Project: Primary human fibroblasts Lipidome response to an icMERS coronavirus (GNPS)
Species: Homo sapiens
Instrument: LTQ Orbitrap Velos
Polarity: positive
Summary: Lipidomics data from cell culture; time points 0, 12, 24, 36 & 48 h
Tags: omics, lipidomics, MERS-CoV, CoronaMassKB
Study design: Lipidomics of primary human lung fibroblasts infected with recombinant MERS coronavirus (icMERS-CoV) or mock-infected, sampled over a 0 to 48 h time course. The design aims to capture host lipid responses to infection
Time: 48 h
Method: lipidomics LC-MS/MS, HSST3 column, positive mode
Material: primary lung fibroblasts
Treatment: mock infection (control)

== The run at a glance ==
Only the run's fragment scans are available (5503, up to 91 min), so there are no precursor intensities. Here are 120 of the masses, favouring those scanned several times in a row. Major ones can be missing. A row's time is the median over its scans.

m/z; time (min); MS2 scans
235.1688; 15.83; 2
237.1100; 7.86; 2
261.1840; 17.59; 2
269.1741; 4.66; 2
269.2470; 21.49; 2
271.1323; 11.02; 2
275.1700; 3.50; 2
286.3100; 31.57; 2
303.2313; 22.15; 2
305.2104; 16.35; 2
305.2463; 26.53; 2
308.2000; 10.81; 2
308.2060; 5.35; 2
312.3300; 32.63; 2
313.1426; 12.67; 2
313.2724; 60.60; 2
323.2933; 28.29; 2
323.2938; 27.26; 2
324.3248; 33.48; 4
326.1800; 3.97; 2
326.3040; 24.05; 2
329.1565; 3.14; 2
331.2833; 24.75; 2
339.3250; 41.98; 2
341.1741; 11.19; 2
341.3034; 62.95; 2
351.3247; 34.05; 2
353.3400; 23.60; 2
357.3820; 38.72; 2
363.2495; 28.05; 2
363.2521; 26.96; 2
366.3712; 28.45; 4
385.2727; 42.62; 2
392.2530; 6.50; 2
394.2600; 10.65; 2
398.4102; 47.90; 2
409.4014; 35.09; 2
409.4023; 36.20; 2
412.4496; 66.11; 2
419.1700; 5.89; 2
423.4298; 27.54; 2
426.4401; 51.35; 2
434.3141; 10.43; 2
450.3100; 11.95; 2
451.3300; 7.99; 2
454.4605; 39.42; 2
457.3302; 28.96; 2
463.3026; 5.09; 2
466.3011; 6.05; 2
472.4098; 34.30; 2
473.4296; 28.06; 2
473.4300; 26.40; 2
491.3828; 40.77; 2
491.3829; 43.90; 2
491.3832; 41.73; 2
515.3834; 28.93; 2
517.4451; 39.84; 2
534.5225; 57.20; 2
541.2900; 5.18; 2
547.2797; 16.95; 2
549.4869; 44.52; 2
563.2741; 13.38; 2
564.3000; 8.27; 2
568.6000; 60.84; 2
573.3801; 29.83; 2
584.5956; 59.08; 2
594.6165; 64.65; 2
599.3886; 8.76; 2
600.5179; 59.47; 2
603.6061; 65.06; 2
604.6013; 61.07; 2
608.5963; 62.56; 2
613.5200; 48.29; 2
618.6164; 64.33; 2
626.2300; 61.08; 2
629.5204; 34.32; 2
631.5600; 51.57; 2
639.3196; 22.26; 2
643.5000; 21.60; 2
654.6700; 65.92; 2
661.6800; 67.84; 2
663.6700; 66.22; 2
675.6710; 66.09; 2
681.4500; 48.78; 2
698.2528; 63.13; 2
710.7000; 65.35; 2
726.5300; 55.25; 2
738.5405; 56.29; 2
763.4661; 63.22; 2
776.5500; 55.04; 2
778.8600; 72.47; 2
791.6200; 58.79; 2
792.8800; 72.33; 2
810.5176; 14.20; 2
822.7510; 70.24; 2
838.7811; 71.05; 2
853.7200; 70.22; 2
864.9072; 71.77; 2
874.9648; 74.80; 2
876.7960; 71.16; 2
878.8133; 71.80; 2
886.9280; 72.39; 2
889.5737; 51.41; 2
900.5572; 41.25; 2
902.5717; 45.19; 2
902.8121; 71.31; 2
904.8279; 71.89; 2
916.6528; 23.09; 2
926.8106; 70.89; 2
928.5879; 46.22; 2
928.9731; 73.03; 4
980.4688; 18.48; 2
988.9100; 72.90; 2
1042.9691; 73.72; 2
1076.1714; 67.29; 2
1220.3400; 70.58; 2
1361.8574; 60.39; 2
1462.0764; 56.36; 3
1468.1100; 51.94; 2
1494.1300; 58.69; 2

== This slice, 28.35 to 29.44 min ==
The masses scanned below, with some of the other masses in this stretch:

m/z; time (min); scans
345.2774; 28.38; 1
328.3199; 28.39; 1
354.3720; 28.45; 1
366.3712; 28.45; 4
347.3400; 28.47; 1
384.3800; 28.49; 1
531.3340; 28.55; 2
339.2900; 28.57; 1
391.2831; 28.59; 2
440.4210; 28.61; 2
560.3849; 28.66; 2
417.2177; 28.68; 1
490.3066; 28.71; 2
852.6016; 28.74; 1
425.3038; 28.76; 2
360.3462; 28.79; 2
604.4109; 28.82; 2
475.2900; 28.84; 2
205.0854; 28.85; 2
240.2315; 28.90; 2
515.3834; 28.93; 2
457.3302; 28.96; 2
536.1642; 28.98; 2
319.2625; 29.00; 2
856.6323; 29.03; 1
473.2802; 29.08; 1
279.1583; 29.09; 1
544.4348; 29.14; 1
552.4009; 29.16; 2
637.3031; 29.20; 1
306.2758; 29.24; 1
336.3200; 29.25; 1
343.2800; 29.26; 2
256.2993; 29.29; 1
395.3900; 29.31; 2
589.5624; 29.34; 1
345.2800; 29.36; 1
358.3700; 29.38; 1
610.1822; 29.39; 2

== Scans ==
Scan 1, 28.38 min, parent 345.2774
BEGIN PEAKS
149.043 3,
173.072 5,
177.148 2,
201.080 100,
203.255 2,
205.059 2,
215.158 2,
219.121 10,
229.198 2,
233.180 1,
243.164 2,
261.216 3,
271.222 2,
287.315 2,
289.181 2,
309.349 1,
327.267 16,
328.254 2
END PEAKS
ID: Ion formula C23H37O2+; adduct and structure open. This scan alone may not settle the call. Some main peaks are unassigned, so the spectrum may be mixed.

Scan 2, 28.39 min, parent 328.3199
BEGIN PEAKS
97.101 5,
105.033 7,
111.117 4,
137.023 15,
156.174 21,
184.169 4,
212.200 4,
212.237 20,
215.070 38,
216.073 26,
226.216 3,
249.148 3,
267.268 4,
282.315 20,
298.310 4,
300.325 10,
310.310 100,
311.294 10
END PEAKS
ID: Assigned ions: 310.310 C20H40NO+, 282.315 C19H40N+, 156.174 C10H22N+. Likely the lipid NAE 18:0 (C20H41NO2, [M+H]+). (p = 0.81)

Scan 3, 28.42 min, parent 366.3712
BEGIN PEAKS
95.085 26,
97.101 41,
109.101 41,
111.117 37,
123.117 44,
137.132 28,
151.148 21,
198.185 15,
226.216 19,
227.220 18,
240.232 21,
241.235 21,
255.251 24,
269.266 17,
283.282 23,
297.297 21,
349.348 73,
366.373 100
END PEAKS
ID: Assigned product ions: 137.132 C10H17+, 123.117 C9H15+, 111.117 C8H15+, 109.101 C8H13+, 97.101 C7H13+, 95.085 C7H11+. Tentative composition C24H48NO+. (p = 0.89)

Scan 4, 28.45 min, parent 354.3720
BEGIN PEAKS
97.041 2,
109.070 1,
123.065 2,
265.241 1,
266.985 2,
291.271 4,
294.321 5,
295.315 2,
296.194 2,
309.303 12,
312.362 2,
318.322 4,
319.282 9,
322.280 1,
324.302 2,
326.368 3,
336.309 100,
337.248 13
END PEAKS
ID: Tentative composition C23H48NO+. This scan alone may not settle the call. Some main peaks are unassigned, so the spectrum may be mixed.

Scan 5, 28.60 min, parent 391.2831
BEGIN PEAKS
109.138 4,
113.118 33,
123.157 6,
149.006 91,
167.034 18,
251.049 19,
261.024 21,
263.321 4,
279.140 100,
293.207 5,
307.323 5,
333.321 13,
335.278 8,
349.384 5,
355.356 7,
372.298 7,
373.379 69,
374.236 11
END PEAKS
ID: Tentative composition C24H39O4+. Some main peaks are unassigned, so the spectrum may be mixed.

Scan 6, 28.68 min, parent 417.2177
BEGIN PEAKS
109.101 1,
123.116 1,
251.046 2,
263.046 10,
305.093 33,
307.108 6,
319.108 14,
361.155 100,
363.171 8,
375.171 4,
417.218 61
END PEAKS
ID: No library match. Tentative formulas, best first: C24H34O4P+, score 0.44. Neutral losses: C4H8 to 361.155.

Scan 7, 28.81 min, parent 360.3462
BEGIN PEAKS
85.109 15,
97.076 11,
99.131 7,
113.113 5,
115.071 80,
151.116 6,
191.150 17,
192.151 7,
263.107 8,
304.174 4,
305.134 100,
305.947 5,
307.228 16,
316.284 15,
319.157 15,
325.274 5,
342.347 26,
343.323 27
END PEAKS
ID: Tentative composition C21H46NO3+. Some main peaks are unassigned, so the spectrum may be mixed.

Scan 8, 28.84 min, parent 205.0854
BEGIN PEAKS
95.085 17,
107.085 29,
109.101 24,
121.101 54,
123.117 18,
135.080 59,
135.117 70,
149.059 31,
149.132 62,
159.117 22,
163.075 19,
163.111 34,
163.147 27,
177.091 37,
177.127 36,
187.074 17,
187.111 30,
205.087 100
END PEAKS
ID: Assigned ions: 177.091 C11H13O2+, 149.059 C9H9O2+, 135.080 C9H11O+, 121.101 C9H13+. Ion formula C12H13O3+; adduct and structure open.

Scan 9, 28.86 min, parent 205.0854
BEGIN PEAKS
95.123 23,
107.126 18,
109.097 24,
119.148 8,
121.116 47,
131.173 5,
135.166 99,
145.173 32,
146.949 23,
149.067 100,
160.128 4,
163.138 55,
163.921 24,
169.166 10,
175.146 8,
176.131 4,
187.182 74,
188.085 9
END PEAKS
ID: Ion formula C12H13O3+; adduct and structure open. This scan alone may not settle the call. Some main peaks are unassigned, so the spectrum may be mixed.

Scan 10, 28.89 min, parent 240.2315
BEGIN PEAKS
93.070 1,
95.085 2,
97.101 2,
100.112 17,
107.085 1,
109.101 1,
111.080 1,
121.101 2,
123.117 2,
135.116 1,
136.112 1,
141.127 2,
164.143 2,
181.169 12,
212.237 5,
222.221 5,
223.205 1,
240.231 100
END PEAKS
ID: Fragment formulas: 222.221 C15H28N+, 212.237 C14H30N+, 100.112 C6H14N+, 97.101 C7H13+. Ion formula C15H30NO+; adduct and structure open. (p = 0.96)

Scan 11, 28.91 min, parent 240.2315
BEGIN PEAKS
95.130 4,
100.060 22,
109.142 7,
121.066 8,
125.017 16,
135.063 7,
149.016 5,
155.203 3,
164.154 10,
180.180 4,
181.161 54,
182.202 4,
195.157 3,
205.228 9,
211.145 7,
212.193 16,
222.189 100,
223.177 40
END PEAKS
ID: Ion formula C15H30NO+; adduct and structure open. This scan alone may not settle the call. Some main peaks are unassigned, so the spectrum may be mixed.

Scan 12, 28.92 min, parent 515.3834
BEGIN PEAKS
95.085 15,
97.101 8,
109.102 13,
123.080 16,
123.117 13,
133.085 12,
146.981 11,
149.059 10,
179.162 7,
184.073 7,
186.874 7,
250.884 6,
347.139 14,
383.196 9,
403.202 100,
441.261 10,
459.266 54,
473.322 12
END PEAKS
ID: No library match. No confident formula. Low-mass fragments fit 123.117 C9H15+, 109.102 C8H13+, 97.101 C7H13+, 95.085 C7H11+.

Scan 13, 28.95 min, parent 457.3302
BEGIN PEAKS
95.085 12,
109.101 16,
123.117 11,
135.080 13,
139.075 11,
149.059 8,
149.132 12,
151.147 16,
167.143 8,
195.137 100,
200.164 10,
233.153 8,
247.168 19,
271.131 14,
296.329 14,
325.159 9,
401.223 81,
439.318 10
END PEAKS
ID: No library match. No confident formula. Low-mass fragments fit 151.147 C11H19+, 149.132 C11H17+, 135.080 C9H11O+, 109.101 C8H13+, 95.085 C7H11+.

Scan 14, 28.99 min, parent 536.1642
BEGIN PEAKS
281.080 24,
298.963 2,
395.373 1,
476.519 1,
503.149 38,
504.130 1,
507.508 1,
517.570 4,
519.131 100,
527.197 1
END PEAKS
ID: Reads as siloxane background ion. This scan alone may not settle the call. (p = 0.93)

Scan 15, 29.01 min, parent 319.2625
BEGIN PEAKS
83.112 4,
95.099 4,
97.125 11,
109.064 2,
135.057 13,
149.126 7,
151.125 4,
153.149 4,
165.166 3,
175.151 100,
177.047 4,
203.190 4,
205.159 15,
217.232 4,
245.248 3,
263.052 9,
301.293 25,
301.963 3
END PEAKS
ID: Tentative composition C21H35O2+. Some main peaks are unassigned, so the spectrum may be mixed.

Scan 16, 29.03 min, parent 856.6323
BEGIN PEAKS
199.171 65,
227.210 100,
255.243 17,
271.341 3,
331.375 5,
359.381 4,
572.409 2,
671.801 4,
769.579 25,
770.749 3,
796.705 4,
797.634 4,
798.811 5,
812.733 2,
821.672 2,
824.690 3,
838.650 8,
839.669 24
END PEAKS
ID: Tentative composition C44H90NO14+. This scan alone may not settle the call. Some main peaks are unassigned, so the spectrum may be mixed.

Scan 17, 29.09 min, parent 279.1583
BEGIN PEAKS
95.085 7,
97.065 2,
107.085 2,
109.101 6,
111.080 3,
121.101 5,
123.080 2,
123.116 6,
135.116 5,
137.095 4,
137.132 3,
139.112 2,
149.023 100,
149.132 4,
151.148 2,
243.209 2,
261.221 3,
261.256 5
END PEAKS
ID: Peaks explained: 149.023 C8H5O3+, 123.116 C9H15+, 109.101 C8H13+, 95.085 C7H11+. C16H23O4+; most likely C16H22O4 as [M+H]+. No structure assigned. (p = 0.94) Likely class: Benzene and substituted derivatives.

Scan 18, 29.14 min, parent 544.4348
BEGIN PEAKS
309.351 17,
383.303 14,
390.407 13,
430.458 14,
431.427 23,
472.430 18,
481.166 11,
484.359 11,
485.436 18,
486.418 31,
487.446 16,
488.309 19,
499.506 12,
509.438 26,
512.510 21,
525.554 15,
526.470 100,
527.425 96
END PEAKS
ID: Fragment formulas: 485.436 C33H57O2+, 309.351 C22H45+. Tentative composition C34H58NO4+. Some main peaks are unassigned, so the spectrum may be mixed.

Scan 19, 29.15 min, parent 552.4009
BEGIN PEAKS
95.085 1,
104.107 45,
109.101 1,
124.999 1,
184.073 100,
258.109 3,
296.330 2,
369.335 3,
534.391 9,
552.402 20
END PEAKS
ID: Assigned ions: 534.391 C28H57NO6P+, 184.073 C5H15NO4P+, 104.107 C5H14NO+. [M+H]+ of LPC 20:0, C28H58NO7P (rule-based lipid annotation).

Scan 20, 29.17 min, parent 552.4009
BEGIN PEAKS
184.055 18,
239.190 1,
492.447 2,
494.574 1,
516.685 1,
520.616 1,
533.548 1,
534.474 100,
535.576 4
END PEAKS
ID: Ion formula C28H59NO7P+; adduct and structure open. This scan alone may not settle the call. Some main peaks are unassigned, so the spectrum may be mixed.

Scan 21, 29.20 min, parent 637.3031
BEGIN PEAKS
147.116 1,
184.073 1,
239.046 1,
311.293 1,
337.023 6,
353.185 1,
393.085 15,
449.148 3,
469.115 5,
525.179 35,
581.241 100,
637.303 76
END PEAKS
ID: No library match. Tentative formulas, best first: C29H49O15+, score 0.70. If right, neutral C29H48O15, [M+H]+. If C29H49O15+: fragments: 581.241 C25H41O15+, 525.179 C21H33O15+, 469.115 C17H25O15+, 393.085 C11H21O15+. Neutral losses: C4H8 to 581.241.

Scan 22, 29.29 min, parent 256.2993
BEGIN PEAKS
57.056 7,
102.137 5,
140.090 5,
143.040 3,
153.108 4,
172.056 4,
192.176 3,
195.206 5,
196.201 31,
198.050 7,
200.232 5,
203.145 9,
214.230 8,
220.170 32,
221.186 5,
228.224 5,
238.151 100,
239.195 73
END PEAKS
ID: Tentative composition C17H38N+. This scan alone may not settle the call. Some main peaks are unassigned, so the spectrum may be mixed.

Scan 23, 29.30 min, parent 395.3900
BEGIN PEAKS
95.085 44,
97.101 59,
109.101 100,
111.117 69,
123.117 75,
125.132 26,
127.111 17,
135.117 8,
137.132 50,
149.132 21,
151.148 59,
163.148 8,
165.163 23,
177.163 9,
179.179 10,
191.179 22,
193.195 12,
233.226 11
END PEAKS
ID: Fragments: 123.117 C9H15+, 111.117 C8H15+, 109.101 C8H13+. C26H51O2+; most likely C26H50O2 as [M+H]+. No structure assigned. (p = 0.80)

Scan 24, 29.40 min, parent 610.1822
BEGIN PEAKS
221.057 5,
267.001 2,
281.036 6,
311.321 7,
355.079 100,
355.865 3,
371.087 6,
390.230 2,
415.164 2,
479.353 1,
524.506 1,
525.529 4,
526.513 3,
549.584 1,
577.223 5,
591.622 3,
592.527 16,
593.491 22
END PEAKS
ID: Reads as siloxane background ion. This scan alone may not settle the call. (p = 0.93)

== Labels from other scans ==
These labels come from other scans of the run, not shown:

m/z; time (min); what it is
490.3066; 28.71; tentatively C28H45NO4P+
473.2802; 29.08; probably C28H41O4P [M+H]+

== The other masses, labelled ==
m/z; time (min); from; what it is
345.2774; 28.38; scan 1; probably C23H37O2+ (the spectrum may be mixed)
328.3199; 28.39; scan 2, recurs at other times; likely NAE 18:0, C20H41NO2 [M+H]+ (perhaps background, or a peak's tail)
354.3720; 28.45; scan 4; tentatively C23H48NO+ (the spectrum may be mixed)
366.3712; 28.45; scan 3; tentatively C24H48NO+
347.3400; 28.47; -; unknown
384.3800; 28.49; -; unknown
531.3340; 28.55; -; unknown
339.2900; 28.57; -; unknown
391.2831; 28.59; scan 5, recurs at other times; tentatively C24H39O4+ (the spectrum may be mixed) (perhaps background, or a peak's tail)
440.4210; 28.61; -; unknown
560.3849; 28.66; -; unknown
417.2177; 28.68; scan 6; unknown
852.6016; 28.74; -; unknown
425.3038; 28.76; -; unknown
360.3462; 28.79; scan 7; tentatively C21H46NO3+ (the spectrum may be mixed)
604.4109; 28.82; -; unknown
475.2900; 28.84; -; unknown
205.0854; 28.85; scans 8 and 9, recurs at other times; probably C12H13O3+ (perhaps background, or a peak's tail)
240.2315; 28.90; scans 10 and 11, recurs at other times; C15H30NO+ (perhaps background, or a peak's tail)
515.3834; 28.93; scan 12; unknown
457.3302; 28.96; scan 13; unknown
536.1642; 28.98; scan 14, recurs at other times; probably a siloxane background ion (perhaps background, or a peak's tail)
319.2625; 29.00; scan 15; tentatively C21H35O2+ (the spectrum may be mixed)
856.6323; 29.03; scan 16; tentatively C44H90NO14+ (the spectrum may be mixed)
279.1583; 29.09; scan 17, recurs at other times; probably C16H22O4 [M+H]+ (perhaps background, or a peak's tail)
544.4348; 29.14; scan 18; tentatively C34H58NO4+ (the spectrum may be mixed)
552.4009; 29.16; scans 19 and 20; LPC 20:0, C28H58NO7P [M+H]+
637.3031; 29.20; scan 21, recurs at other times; unknown (perhaps background, or a peak's tail)
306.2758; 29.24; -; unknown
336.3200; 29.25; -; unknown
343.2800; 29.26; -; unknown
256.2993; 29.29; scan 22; tentatively C17H38N+ (the spectrum may be mixed)
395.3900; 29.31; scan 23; probably C26H50O2 [M+H]+
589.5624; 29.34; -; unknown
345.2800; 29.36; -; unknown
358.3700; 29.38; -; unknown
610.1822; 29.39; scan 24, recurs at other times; probably a siloxane background ion (perhaps background, or a peak's tail)